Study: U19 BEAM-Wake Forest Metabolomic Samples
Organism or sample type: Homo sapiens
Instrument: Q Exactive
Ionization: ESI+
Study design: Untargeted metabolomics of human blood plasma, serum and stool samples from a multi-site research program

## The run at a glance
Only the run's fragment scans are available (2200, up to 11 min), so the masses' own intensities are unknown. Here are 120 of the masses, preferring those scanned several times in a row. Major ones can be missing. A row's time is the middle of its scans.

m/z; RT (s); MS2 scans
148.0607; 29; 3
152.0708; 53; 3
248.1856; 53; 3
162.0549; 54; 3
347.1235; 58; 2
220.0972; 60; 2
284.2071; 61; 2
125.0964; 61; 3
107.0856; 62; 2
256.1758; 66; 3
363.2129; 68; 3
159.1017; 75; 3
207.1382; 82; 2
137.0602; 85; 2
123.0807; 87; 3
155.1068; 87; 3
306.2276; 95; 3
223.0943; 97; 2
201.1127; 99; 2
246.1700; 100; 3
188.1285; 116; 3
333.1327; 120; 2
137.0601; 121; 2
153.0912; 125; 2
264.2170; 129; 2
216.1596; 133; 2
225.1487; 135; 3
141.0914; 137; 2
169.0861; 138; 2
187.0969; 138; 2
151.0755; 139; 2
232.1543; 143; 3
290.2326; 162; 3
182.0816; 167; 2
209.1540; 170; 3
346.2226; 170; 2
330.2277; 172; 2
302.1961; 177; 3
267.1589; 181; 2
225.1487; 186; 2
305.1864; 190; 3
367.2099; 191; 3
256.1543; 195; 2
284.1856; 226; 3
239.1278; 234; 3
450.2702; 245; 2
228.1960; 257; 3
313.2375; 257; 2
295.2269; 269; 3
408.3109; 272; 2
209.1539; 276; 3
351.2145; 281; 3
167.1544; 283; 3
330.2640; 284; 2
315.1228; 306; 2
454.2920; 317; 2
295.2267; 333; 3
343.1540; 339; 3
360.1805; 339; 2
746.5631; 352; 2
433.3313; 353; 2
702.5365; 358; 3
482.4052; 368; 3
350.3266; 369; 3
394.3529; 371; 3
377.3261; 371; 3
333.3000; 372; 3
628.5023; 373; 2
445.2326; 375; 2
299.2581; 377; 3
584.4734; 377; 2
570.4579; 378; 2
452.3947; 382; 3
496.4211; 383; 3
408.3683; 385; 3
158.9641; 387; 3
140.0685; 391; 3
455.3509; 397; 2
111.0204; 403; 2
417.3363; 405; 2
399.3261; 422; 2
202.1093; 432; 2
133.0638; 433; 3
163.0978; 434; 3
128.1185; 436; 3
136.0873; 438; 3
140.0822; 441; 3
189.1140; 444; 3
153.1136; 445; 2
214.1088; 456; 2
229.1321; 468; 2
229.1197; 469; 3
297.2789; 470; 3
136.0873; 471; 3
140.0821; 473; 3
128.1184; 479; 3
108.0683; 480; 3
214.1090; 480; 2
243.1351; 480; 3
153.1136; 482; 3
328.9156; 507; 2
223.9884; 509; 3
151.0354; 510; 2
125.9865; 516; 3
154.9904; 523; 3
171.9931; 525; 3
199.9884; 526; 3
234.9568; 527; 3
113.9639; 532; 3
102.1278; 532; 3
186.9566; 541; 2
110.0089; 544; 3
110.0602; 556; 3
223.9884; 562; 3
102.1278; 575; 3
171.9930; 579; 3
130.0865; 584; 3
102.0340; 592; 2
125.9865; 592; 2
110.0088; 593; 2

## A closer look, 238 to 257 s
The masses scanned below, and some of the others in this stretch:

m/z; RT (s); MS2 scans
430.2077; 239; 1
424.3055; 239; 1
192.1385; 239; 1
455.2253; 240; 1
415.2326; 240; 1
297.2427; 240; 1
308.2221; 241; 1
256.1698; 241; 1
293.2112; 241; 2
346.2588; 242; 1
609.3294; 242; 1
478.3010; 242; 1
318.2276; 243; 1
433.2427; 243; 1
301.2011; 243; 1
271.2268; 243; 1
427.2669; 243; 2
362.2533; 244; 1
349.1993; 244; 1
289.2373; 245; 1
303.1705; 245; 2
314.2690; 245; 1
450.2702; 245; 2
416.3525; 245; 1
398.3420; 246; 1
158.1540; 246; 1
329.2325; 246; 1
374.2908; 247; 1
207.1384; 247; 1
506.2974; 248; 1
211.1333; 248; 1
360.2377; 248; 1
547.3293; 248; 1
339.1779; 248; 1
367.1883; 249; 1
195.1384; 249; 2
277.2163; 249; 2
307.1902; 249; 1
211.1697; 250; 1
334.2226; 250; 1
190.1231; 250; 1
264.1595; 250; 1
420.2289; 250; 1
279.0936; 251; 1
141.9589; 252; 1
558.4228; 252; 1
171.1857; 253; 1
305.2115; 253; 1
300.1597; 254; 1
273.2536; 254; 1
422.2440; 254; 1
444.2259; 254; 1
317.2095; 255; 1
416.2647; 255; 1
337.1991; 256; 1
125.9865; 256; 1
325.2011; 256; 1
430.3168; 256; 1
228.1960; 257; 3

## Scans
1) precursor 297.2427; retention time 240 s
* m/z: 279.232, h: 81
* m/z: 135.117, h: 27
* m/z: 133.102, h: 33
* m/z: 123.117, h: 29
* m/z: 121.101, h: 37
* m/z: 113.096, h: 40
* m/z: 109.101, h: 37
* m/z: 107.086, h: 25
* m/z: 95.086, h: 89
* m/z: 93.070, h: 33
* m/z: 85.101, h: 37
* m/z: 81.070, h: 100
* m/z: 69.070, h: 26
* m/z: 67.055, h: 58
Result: Tentatively the lipid FA 18:1;O2 (C18H34O4, [M+H-H2O]+). Estimated probability 0.54.
Fragment ions:
- 67.055: C5H7+
- 69.070: C5H9+
- 81.070: C6H9+
- 85.101: C6H13+
- 93.070: C7H9+
- 95.086: C7H11+
- 107.086: C8H11+ (loss of C10H22O3)
- 109.101: C8H13+ (loss of C10H20O3)
- 113.096: C7H13O+ (loss of C11H20O2)
- 121.101: C9H13+ (loss of C9H20O3)
- 123.117: C9H15+ (loss of C9H18O3)
- 133.102: C10H13+
- 135.117: C10H15+ (loss of C8H18O3)
- 279.232: C18H31O2+ (loss of H2O)

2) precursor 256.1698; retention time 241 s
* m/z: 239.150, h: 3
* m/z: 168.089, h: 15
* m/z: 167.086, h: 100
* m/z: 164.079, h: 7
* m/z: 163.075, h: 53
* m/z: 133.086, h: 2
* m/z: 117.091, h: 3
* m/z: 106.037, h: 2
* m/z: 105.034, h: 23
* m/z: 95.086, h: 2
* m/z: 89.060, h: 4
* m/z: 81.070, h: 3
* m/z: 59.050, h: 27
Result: Ion formula C17H22NO+; adduct and structure open. Estimated probability 1.00. Likely class: Benzene and substituted derivatives.
Fragment ions:
- 59.050: C3H7O+ (loss of C14H15N)
- 105.034: C7H5O+ (loss of C10H17N)
- 167.086: C13H11+ (loss of C4H11NO)

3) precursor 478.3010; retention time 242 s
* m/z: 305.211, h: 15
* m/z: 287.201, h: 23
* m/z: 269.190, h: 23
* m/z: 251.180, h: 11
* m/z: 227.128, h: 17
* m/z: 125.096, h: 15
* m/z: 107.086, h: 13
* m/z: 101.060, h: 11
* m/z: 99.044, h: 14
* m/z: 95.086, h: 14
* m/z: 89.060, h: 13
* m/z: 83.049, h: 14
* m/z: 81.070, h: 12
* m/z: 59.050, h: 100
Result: Ion C23H44NO9+, likely [M+NH4]+ of C23H40O9; structure open. A better scan would help confirm this. Estimated probability 0.81.
Fragment ions:
- 59.050: C3H7O+
- 81.070: C6H9+
- 83.049: C5H7O+
- 89.060: C4H9O2+
- 95.086: C7H11+
- 99.044: C5H7O2+
- 101.060: C5H9O2+
- 107.086: C8H11+
- 125.096: C8H13O+
- 227.128: C12H19O4+
- 251.180: C19H23+

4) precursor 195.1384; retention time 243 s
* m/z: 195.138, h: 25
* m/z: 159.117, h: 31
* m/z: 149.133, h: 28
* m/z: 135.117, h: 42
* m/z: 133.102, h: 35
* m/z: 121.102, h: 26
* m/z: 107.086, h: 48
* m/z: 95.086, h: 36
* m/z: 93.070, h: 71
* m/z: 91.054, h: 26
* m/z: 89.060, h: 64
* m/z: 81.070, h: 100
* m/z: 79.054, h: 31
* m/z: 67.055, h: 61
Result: Ion formula C12H19O2+; adduct and structure open. Estimated probability 1.00.
Fragment ions:
- 67.055: C5H7+ (loss of C7H12O2)
- 79.054: C6H7+ (loss of C6H12O2)
- 81.070: C6H9+ (loss of C6H10O2)
- 91.054: C7H7+ (loss of C5H12O2)
- 93.070: C7H9+ (loss of C5H10O2)
- 95.086: C7H11+ (loss of C5H8O2)
- 107.086: C8H11+ (loss of C4H8O2)
- 121.102: C9H13+ (loss of C3H6O2)
- 133.102: C10H13+ (loss of C2H6O2)
- 135.117: C10H15+ (loss of C2H4O2)
- 149.133: C11H17+ (loss of CH2O2)
- 159.117: C12H15+ (loss of 2 H2O)
- 195.138: C12H19O2+ precursor

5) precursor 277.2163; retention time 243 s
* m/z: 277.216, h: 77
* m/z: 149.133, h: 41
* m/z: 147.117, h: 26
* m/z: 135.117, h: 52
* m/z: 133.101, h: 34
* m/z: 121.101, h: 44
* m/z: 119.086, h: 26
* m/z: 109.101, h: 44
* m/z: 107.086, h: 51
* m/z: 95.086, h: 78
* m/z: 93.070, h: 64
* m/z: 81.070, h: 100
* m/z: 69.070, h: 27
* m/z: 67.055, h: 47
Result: Ion formula C18H29O2+; adduct and structure open. Estimated probability 1.00.
Fragment ions:
- 67.055: C5H7+
- 69.070: C5H9+
- 81.070: C6H9+ (loss of C12H20O2)
- 93.070: C7H9+ (loss of C11H20O2)
- 95.086: C7H11+ (loss of C11H18O2)
- 107.086: C8H11+ (loss of C10H18O2)
- 109.101: C8H13+ (loss of C10H16O2)
- 119.086: C9H11+ (loss of C9H18O2)
- 121.101: C9H13+ (loss of C9H16O2)
- 133.101: C10H13+ (loss of C8H16O2)
- 135.117: C10H15+ (loss of C8H14O2)
- 147.117: C11H15+ (loss of C7H14O2)
- 149.133: C11H17+ (loss of C7H12O2)
- 277.216: C18H29O2+ precursor

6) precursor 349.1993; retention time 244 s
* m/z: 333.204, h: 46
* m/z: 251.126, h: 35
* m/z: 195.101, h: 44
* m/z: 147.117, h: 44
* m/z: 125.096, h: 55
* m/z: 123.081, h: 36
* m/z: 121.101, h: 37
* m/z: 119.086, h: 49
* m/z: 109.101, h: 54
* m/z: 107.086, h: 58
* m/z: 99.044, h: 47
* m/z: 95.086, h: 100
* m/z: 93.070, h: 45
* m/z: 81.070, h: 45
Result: Low-mass fragments fit 147.117 C11H15+, 125.096 C8H13O+, 123.081 C8H11O+, 121.101 C9H13+, 119.086 C9H11+, 109.101 C8H13+, 107.086 C8H11+, 99.044 C5H7O2+, 95.086 C7H11+, 93.070 C7H9+, 81.070 C6H9+.

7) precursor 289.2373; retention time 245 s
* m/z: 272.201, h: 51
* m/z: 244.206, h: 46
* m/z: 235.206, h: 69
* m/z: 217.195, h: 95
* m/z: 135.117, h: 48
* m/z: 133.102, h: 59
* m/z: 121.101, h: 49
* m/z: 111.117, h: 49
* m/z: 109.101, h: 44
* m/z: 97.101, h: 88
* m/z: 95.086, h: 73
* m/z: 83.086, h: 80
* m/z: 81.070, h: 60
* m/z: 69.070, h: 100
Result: Ion C16H33O4+, likely [M+H]+ of C16H32O4; structure open. Estimated probability 0.98. Likely class: Fatty Acyls.
Chance of each structure for C16H32O4 [M+H]+:
- 0.13 10,16-dihydroxyhexadecanoic acid, O=C(O)CCCCCCCCC(O)CCCCCCO
- 0.05 9,16-dihydroxy-palmitic acid, O=C(O)CCCCCCCC(O)CCCCCCCO
- 0.03 11,16-dihydroxyhexadecanoic acid, O=C(O)CCCCCCCCCC(O)CCCCCO
- 0.79 none of these
Fragment ions:
- 69.070: C5H9+
- 81.070: C6H9+
- 83.086: C6H11+
- 95.086: C7H11+
- 97.101: C7H13+ (loss of C9H20O4)
- 109.101: C8H13+
- 111.117: C8H15+ (loss of C8H18O4)
- 121.101: C9H13+
- 133.102: C10H13+
- 135.117: C10H15+
- 217.195: C16H25+
- 235.206: C16H27O+ (loss of 3 H2O)

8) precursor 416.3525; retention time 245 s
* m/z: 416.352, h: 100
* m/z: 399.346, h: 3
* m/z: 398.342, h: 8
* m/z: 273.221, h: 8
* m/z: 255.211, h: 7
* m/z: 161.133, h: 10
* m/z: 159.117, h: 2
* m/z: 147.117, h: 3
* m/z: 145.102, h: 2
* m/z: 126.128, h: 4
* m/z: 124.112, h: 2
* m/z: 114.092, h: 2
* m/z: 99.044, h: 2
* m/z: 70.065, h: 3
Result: Tentative: Tomatidine (C27H45NO2, [M+H]+), CC1CCC2(NC1)OC1CC3C4CCC5CC(O)CCC5(C)C4CCC3(C)C1C2C, or a close isomer. (Lipids and lipid-like molecules > Steroids and steroid derivatives).
Fragment ions:
- 70.065: C4H8N+
- 114.092: C6H12NO+
- 124.112: C8H14N+
- 126.128: C8H16N+
- 145.102: C11H13+
- 147.117: C11H15+
- 159.117: C12H15+
- 161.133: C12H17+
- 255.211: C19H27+ (loss of C8H19NO2)
- 273.221: C19H29O+ (loss of C8H17NO)
- 398.342: C27H44NO+ (loss of H2O)
- 416.352: C27H46NO2+ precursor

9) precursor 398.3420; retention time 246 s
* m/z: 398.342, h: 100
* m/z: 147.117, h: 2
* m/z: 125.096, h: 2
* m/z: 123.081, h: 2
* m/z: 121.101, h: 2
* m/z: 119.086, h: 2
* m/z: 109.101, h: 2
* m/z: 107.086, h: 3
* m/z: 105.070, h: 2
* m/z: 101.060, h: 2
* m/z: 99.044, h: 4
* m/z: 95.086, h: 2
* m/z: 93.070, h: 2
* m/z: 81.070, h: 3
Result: Comes out with scan 8, and the two masses fit one molecule, C27H45NO2, as [M+H]+ there and [M+H-H2O]+ here. So this ion is probably C27H44NO+.
Fragment ions:
- 81.070: C6H9+
- 93.070: C7H9+
- 95.086: C7H11+
- 105.070: C8H9+
- 107.086: C8H11+
- 109.101: C8H13+
- 119.086: C9H11+
- 121.101: C9H13+
- 123.081: C8H11O+
- 125.096: C8H13O+
- 147.117: C11H15+
- 398.342: C27H44NO+ precursor

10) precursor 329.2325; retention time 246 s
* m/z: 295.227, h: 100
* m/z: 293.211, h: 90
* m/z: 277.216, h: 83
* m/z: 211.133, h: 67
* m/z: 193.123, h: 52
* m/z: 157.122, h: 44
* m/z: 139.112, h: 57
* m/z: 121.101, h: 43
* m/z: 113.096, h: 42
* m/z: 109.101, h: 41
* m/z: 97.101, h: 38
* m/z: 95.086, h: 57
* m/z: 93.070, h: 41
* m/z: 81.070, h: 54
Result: Ion C18H33O5+, likely [M+H]+ of C18H32O5; structure open. Estimated probability 0.78.
Fragment ions:
- 81.070: C6H9+
- 93.070: C7H9+
- 95.086: C7H11+
- 97.101: C7H13+
- 109.101: C8H13+
- 113.096: C7H13O+
- 121.101: C9H13+
- 139.112: C9H15O+ (loss of C9H18O4)
- 157.122: C9H17O2+ (loss of C9H16O3)
- 211.133: C12H19O3+ (loss of C6H14O2)
- 293.211: C18H29O3+ (loss of 2 H2O)

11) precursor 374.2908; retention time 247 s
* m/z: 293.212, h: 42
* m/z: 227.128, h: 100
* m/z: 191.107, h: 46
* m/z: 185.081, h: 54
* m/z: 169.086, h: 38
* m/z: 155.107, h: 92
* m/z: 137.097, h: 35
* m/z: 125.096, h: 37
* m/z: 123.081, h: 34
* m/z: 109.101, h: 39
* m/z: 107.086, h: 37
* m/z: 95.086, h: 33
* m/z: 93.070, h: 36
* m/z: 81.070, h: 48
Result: Ion C20H40NO5+, likely [M+NH4]+ of C20H36O5; structure open. A better scan would help confirm this. Estimated probability 0.85.
Fragment ions:
- 81.070: C6H9+
- 93.070: C7H9+
- 95.086: C7H11+
- 107.086: C8H11+
- 109.101: C8H13+
- 123.081: C8H11O+
- 125.096: C8H13O+
- 137.097: C9H13O+
- 155.107: C9H15O2+
- 169.086: C9H13O3+
- 185.081: C9H13O4+
- 191.107: C12H15O2+
- 293.212: C18H29O3+

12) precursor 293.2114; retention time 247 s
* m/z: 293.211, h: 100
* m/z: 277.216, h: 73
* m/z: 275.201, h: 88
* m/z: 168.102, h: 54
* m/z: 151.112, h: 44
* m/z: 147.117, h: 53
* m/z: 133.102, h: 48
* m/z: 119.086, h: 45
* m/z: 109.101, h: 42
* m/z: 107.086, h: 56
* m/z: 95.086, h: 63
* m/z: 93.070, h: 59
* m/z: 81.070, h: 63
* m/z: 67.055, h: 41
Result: Ion formula C18H29O3+; adduct and structure open. Estimated probability 1.00.
Fragment ions:
- 67.055: C5H7+
- 81.070: C6H9+
- 93.070: C7H9+
- 95.086: C7H11+ (loss of C11H18O3)
- 107.086: C8H11+ (loss of C10H18O3)
- 109.101: C8H13+ (loss of C10H16O3)
- 119.086: C9H11+ (loss of C9H18O3)
- 133.102: C10H13+ (loss of C8H16O3)
- 147.117: C11H15+ (loss of C7H14O3)
- 151.112: C10H15O+ (loss of C8H14O2)
- 275.201: C18H27O2+ (loss of H2O)
- 293.211: C18H29O3+ precursor

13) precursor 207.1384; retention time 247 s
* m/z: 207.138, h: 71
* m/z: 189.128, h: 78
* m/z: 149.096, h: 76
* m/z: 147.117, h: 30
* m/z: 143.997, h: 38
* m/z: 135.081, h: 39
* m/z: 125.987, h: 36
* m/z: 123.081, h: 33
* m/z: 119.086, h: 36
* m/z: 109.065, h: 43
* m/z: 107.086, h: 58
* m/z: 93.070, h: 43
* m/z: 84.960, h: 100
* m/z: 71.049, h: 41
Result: Ion formula C13H19O2+; adduct and structure open. Estimated probability 1.00.
Fragment ions:
- 71.049: C4H7O+ (loss of C9H12O)
- 93.070: C7H9+ (loss of C6H10O2)
- 107.086: C8H11+ (loss of C5H8O2)
- 109.065: C7H9O+ (loss of C6H10O)
- 119.086: C9H11+ (loss of C4H8O2)
- 123.081: C8H11O+ (loss of C5H8O)
- 135.081: C9H11O+ (loss of C4H8O)
- 147.117: C11H15+ (loss of C2H4O2)
- 149.096: C10H13O+ (loss of C3H6O)
- 189.128: C13H17O+ (loss of H2O)
- 207.138: C13H19O2+ precursor

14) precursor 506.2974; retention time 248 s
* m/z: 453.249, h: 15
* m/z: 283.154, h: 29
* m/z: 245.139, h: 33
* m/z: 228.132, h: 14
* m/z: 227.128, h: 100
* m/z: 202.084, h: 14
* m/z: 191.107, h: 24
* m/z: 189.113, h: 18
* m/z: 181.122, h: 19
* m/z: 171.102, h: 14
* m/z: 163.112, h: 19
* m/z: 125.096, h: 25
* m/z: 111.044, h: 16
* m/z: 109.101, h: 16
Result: Ion C24H44NO10+, likely [M+NH4]+ of C24H40O10; structure open. Estimated probability 0.86.
Fragment ions:
- 109.101: C8H13+
- 111.044: C6H7O2+
- 125.096: C8H13O+
- 163.112: C11H15O+
- 171.102: C9H15O3+
- 181.122: C11H17O2+
- 189.113: C9H17O4+
- 191.107: C12H15O2+
- 227.128: C12H19O4+
- 245.139: C12H21O5+
- 283.154: C15H23O5+
- 453.249: C24H37O8+ (loss of 2 H2O + NH3)

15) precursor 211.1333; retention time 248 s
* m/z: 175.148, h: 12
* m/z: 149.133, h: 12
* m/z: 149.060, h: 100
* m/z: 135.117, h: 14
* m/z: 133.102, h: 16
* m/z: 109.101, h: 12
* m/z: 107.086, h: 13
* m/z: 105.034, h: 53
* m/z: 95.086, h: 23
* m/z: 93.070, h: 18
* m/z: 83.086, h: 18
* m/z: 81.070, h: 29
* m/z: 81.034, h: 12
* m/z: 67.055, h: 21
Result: Ion formula C12H19O3+; adduct and structure open. Estimated probability 1.00.
Fragment ions:
- 67.055: C5H7+ (loss of C7H12O3)
- 81.034: C5H5O+ (loss of C7H14O2)
- 81.070: C6H9+ (loss of C6H10O3)
- 83.086: C6H11+ (loss of C6H8O3)
- 93.070: C7H9+ (loss of C5H10O3)
- 95.086: C7H11+ (loss of C5H8O3)
- 105.034: C7H5O+
- 107.086: C8H11+ (loss of C4H8O3)
- 109.101: C8H13+ (loss of C4H6O3)
- 133.102: C10H13+ (loss of C2H6O3)
- 135.117: C10H15+ (loss of C2H4O3)
- 149.060: C9H9O2+
- 149.133: C11H17+ (loss of CH2O3)

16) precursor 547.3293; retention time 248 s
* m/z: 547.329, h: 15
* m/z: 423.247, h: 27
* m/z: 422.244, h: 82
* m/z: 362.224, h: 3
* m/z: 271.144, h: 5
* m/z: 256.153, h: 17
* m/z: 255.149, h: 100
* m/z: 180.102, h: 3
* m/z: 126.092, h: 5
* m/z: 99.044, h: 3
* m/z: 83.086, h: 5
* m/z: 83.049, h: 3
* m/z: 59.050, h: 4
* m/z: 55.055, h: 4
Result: Ion C32H43N4O4+, likely [M+H]+ of C32H42N4O4; structure open. A better scan would help confirm this. Estimated probability 0.71.
Fragment ions:
- 55.055: C4H7+
- 83.086: C6H11+
- 126.092: C7H12NO+
- 255.149: C16H19N2O+
- 271.144: C16H19N2O2+
- 422.244: C25H32N3O3+ (loss of C7H11NO)
- 547.329: C32H43N4O4+ precursor

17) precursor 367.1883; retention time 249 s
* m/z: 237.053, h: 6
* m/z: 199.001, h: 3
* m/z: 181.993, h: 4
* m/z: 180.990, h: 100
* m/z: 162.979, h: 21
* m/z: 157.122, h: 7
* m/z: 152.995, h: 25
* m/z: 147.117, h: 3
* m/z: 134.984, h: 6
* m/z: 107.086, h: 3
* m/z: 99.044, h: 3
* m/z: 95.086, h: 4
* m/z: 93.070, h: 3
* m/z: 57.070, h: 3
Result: Comes out with scan 10, and together they fit one molecule, C18H32O5, as [M+H]+ there and [M+K]+ here. The ion is then C18H32KO5+.
Fragment ions:
- 134.984: C5H4KO2+
- 152.995: C5H6KO3+
- 157.122: C9H17O2+
- 162.979: C6H4KO3+
- 180.990: C6H6KO4+ (loss of C12H26O)
- 237.053: C10H14KO4+ (loss of C8H18O)

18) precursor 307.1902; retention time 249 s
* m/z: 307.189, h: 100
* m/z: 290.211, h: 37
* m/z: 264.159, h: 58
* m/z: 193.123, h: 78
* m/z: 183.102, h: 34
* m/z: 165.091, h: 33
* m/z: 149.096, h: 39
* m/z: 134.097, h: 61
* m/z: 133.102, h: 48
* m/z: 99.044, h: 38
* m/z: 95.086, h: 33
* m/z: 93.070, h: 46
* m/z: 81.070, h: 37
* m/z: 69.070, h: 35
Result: Low-mass fragments fit 149.096 C10H13O+, 134.097 C9H12N+, 133.102 C10H13+, 99.044 C5H7O2+, 95.086 C7H11+, 93.070 C7H9+, 81.070 C6H9+, 69.070 C5H9+.

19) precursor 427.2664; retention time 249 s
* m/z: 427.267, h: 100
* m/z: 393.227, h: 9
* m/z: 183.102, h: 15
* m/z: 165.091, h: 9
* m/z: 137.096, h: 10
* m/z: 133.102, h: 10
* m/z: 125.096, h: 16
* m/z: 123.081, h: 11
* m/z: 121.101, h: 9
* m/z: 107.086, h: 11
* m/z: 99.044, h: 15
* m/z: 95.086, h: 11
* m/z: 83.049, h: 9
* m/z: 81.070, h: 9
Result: Ion C21H40NaO7+, likely [M+Na]+ of C21H40O7; structure open. Estimated probability 0.87. Likely class: Fatty Acyls. This ion alone may not settle the call.
Fragment ions:
- 81.070: C6H9+
- 83.049: C5H7O+
- 95.086: C7H11+
- 99.044: C5H7O2+
- 107.086: C8H11+
- 121.101: C9H13+
- 123.081: C8H11O+
- 125.096: C8H13O+
- 133.102: C10H13+
- 137.096: C9H13O+
- 165.091: C10H13O2+
- 183.102: C10H15O3+
- 427.267: C21H40NaO7+ precursor

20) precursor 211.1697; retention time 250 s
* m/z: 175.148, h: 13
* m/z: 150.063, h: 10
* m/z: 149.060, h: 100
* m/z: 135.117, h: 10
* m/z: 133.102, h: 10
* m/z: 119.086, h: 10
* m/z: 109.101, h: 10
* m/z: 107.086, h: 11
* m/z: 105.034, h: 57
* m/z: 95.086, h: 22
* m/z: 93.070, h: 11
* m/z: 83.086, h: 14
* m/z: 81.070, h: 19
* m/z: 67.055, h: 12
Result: Ion C13H23O2+, likely [M+H]+ of C13H22O2; structure open.

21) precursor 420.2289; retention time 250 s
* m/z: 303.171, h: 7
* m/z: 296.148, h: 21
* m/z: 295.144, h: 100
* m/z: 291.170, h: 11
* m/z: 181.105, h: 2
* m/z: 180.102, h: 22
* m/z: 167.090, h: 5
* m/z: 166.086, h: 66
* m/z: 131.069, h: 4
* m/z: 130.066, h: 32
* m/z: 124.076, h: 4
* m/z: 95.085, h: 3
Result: Ion formula probably C25H30N3O3+. Estimated probability 0.61.
Fragment ions:
- 130.066: C9H8N+
- 166.086: C9H12NO2+
- 180.102: C10H14NO2+
- 291.170: C16H23N2O3+ (loss of C9H7N)
- 295.144: C18H19N2O2+ (loss of C7H11NO)
- 303.171: C17H23N2O3+ (loss of C8H7N)

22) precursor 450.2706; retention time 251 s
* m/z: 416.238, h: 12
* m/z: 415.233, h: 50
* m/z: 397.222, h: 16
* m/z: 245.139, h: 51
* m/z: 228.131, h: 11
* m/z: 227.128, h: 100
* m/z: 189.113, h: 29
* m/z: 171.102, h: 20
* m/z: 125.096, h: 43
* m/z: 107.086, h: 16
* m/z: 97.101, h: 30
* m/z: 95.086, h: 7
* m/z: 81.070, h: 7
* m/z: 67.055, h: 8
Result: Ion formula probably C21H40NO9+.
Fragment ions:
- 67.055: C5H7+
- 81.070: C6H9+
- 95.086: C7H11+
- 97.101: C7H13+
- 107.086: C8H11+
- 125.096: C8H13O+
- 171.102: C9H15O3+
- 189.113: C9H17O4+
- 227.128: C12H19O4+
- 245.139: C12H21O5+
- 397.222: C21H33O7+ (loss of 2 H2O + NH3)
- 415.233: C21H35O8+ (loss of H2O + NH3)

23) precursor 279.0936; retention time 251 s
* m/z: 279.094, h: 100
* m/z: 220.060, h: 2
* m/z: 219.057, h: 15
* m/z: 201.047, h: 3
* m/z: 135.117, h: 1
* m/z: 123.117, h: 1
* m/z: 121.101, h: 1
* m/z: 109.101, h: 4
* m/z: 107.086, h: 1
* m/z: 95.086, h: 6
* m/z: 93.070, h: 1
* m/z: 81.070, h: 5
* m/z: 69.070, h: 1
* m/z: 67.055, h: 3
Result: Ion formula C18H16OP+; adduct and structure open.

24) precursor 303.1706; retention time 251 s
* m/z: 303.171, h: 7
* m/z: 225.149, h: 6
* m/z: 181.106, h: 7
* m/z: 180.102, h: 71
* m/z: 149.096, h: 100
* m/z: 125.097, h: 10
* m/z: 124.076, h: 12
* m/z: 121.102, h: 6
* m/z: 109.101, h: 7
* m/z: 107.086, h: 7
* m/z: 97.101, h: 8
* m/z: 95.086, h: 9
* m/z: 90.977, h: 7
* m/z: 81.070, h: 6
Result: Ion formula probably C17H23N2O3+. Estimated probability 0.78.
Fragment ions:
- 81.070: C6H9+
- 95.086: C7H11+
- 97.101: C7H13+
- 107.086: C8H11+ (loss of C9H12N2O3)
- 109.101: C8H13+ (loss of C9H10N2O3)
- 121.102: C9H13+ (loss of C8H10N2O3)
- 124.076: C7H10NO+ (loss of C10H13NO2)
- 125.097: C8H13O+ (loss of C9H10N2O2)
- 149.096: C10H13O+ (loss of C7H10N2O2)
- 180.102: C10H14NO2+ (loss of C7H9NO)
- 225.149: C13H21O3+ (loss of C4H2N2)
- 303.171: C17H23N2O3+ precursor

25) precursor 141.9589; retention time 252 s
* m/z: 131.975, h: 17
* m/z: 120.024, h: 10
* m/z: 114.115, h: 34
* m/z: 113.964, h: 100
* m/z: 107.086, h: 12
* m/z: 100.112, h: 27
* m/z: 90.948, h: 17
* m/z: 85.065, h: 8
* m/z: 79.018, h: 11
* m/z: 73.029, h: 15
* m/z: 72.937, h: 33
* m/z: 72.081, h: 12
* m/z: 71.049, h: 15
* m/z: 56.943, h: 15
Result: Likely inorganic or metal-containing ion. Estimated probability 0.80.

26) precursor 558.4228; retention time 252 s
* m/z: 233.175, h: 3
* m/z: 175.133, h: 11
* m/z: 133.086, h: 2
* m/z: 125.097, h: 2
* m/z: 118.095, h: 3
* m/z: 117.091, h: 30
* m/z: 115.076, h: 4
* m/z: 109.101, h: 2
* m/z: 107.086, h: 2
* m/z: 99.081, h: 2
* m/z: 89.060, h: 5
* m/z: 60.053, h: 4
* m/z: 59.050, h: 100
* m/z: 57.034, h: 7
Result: [M+NH4]+ of C27H56O10, probably PPG (9), CC(O)COC(C)COC(C)COC(C)COC(C)COC(C)COC(C)COC(C)COC(C)CO. Estimated probability 0.89. Likely class: Organooxygen compounds.
Chance of each structure for C27H56O10 [M+NH4]+:
- 0.89 PPG (9), CC(O)COC(C)COC(C)COC(C)COC(C)COC(C)COC(C)COC(C)COC(C)CO
- 0.11 none of these
Fragment ions:
- 57.034: C3H5O+
- 59.050: C3H7O+
- 89.060: C4H9O2+ (*COC(C)CO)
- 117.091: C6H13O2+
- 175.133: C9H19O3+

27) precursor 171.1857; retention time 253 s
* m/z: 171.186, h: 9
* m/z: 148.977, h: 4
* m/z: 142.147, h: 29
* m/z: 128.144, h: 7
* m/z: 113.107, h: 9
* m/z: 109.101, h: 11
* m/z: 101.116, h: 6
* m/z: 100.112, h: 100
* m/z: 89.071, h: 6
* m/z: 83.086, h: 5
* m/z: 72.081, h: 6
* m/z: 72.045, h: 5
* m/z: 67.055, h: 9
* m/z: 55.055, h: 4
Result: Ion C10H23N2+, likely [M+H]+ of C10H22N2; structure open. Estimated probability 0.87.
Chance of each structure for C10H22N2 [M+H]+:
- 0.17 N,N,N',N'-tetraethylethene-1,2-diamine, CCN(C=CN(CC)CC)CC
- 0.83 none of these
Fragment ions:
- 67.055: C5H7+
- 72.081: C4H10N+ (loss of C6H13N)
- 83.086: C6H11+ (loss of C4H12N2)
- 100.112: C6H14N+ (loss of C4H9N)
- 113.107: C6H13N2+ (loss of C4H10)
- 128.144: C8H18N+ (loss of C2H5N)
- 171.186: C10H23N2+ precursor

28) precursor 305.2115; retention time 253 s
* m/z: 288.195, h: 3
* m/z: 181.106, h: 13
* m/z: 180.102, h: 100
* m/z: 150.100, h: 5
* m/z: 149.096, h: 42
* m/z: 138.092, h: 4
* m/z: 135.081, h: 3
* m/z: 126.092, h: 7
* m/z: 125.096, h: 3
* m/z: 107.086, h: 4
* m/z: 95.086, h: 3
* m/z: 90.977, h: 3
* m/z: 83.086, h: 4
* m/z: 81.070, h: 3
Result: Low-mass fragments fit 149.096 C10H13O+, 126.092 C7H12NO+.

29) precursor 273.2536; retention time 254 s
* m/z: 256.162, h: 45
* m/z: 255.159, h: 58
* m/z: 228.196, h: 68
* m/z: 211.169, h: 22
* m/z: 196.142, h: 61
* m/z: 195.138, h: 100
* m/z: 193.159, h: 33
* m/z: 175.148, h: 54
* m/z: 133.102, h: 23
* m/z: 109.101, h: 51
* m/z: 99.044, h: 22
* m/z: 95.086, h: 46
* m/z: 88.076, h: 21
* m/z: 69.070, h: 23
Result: Losses from the precursor: C2H7N to 228.196. Low-mass fragments fit 109.101 C8H13+, 95.086 C7H11+, 88.076 C4H10NO+, 69.070 C5H9+.

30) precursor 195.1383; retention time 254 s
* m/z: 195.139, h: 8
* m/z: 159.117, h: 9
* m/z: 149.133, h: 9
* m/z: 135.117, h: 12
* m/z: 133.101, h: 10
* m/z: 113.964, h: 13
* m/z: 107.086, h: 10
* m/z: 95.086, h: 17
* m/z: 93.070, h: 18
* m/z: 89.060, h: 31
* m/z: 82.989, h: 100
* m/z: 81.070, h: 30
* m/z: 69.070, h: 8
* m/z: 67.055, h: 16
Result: Ion formula C12H19O2+; adduct and structure open. Estimated probability 0.99.
Fragment ions:
- 67.055: C5H7+ (loss of C7H12O2)
- 69.070: C5H9+ (loss of C7H10O2)
- 81.070: C6H9+ (loss of C6H10O2)
- 93.070: C7H9+ (loss of C5H10O2)
- 95.086: C7H11+ (loss of C5H8O2)
- 107.086: C8H11+ (loss of C4H8O2)
- 133.101: C10H13+ (loss of C2H6O2)
- 135.117: C10H15+ (loss of C2H4O2)
- 149.133: C11H17+ (loss of CH2O2)
- 159.117: C12H15+ (loss of 2 H2O)
- 195.139: C12H19O2+ precursor

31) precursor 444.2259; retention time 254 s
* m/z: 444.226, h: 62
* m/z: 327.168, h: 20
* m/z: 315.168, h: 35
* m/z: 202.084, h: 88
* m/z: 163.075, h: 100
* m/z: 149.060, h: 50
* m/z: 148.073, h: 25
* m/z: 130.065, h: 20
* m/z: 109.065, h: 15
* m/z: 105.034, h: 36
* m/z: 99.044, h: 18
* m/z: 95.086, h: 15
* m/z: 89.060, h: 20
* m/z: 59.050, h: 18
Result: Ion C25H31N3NaO3+, likely [M+Na]+ of C25H31N3O3; structure open. This ion alone may not settle the call. Estimated probability 0.84.
Fragment ions:
- 59.050: C3H7O+
- 95.086: C7H11+
- 99.044: C5H7O2+
- 105.034: C7H5O+
- 109.065: C7H9O+
- 130.065: C9H8N+
- 148.073: C7H11NNaO+
- 149.060: C9H9O2+
- 163.075: C10H11O2+
- 202.084: C10H13NNaO2+
- 315.168: C16H24N2NaO3+ (loss of C9H7N)
- 327.168: C17H24N2NaO3+ (loss of C8H7N)
- 444.226: C25H31N3NaO3+ precursor

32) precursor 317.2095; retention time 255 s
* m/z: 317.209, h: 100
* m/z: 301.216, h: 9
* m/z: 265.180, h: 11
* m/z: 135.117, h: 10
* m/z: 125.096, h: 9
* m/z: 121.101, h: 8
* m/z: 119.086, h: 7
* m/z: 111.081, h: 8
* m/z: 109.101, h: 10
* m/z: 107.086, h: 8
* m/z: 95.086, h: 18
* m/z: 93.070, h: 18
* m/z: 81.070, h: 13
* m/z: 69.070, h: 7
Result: Ion C18H30NaO3+, likely [M+Na]+ of C18H30O3; structure open. This ion alone may not settle the call. Estimated probability 0.72.
Fragment ions:
- 69.070: C5H9+
- 81.070: C6H9+
- 93.070: C7H9+
- 95.086: C7H11+
- 107.086: C8H11+
- 109.101: C8H13+
- 111.081: C7H11O+
- 119.086: C9H11+ (loss of C9H19NaO3)
- 121.101: C9H13+ (loss of C9H17NaO3)
- 125.096: C8H13O+ (loss of C10H17NaO2)
- 135.117: C10H15+ (loss of C8H15NaO3)
- 265.180: C16H25O3+ (loss of C2H5Na)
- 317.209: C18H30NaO3+ precursor

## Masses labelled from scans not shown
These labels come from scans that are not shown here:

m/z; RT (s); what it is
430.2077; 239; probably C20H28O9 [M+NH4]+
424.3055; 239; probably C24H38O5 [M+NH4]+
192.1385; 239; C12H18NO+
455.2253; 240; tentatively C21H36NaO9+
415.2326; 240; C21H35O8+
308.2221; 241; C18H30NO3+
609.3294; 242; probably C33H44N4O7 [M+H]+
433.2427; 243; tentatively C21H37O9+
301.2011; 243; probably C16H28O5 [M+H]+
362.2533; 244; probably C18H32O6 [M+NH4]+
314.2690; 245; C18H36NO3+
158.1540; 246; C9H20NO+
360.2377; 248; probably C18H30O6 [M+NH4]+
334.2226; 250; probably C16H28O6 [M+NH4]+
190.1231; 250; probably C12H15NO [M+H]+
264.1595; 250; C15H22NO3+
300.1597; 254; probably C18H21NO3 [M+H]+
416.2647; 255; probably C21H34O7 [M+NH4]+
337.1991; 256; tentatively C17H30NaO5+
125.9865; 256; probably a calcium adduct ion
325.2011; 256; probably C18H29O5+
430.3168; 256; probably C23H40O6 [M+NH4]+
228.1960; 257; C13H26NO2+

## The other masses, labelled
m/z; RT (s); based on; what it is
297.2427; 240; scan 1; tentatively FA 18:1;O2, C18H34O4 [M+H-H2O]+
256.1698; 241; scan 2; C17H22NO+
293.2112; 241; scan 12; C18H29O3+
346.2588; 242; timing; probably [M+NH4]+ of the molecule that gives 329.2325 (C18H32O5)
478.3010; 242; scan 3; probably C23H40O9 [M+NH4]+
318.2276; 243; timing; probably [M+NH4]+ of the molecule that gives 301.2011 (C16H28O5)
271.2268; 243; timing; probably [M+H-H2O]+ of the molecule that gives 289.2373 (C16H32O4)
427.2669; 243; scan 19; probably C21H40O7 [M+Na]+
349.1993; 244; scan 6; not assigned
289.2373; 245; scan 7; probably C16H32O4 [M+H]+
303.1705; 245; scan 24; tentatively C17H23N2O3+
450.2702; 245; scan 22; tentatively C21H40NO9+
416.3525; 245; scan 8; tentatively Tomatidine or an isomer, C27H45NO2 [M+H]+
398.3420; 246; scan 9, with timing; probably [M+H-H2O]+ of the molecule that gives 416.3525 (tentatively Tomatidine or an isomer)
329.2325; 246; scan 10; probably C18H32O5 [M+H]+
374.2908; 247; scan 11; probably C20H36O5 [M+NH4]+
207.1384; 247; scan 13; C13H19O2+
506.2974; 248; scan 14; probably C24H40O10 [M+NH4]+
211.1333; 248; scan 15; C12H19O3+
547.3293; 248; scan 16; probably C32H42N4O4 [M+H]+
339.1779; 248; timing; probably [M+Na]+ of the molecule that gives 334.2226 (C16H28O6)
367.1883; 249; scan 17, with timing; probably [M+K]+ of the molecule that gives 329.2325 (C18H32O5)
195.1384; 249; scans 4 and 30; C12H19O2+
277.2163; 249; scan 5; C18H29O2+
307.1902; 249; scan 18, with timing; probably [M+H-2H2O]+ of the molecule that gives 360.2377 (C18H30O6)
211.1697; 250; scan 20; probably C13H22O2 [M+H]+
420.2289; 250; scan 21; tentatively C25H30N3O3+
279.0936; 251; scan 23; probably C18H16OP+
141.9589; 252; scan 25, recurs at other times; probably an inorganic or metal-containing ion (perhaps background, or a peak's tail)
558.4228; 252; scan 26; likely PPG (9), C27H56O10 [M+NH4]+, usually a lab contaminant
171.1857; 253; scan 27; probably C10H22N2 [M+H]+
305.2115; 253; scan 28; not assigned
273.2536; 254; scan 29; not assigned
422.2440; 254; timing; probably [M+H]+ of the molecule that gives 444.2259 (C25H31N3O3)
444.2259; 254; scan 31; probably C25H31N3O3 [M+Na]+
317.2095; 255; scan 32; probably C18H30O3 [M+Na]+

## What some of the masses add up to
- At 243 s, 2 masses probably come from one molecule, C16H28O5: 301.2011 [M+H]+ and 318.2276 [M+NH4]+.
- At 245 s, 2 masses probably come from one molecule, C16H32O4: 289.2373 [M+H]+ and 271.2268 [M+H-H2O]+.
- At 245 s, 2 masses probably come from one molecule, tentatively Tomatidine or an isomer (C27H45NO2): 416.3525 [M+H]+ and 398.3420 [M+H-H2O]+.
- At 246 s, 3 masses probably come from one molecule, C18H32O5: 329.2325 [M+H]+, 346.2588 [M+NH4]+ and 367.1883 [M+K]+.
- At 248 s, 2 masses probably come from one molecule, C18H30O6: 360.2377 [M+NH4]+ and 307.1902 [M+H-2H2O]+.
- At 250 s, 2 masses probably come from one molecule, C16H28O6: 334.2226 [M+NH4]+ and 339.1779 [M+Na]+.
- At 254 s, 2 masses probably come from one molecule, C25H31N3O3: 444.2259 [M+Na]+ and 422.2440 [M+H]+.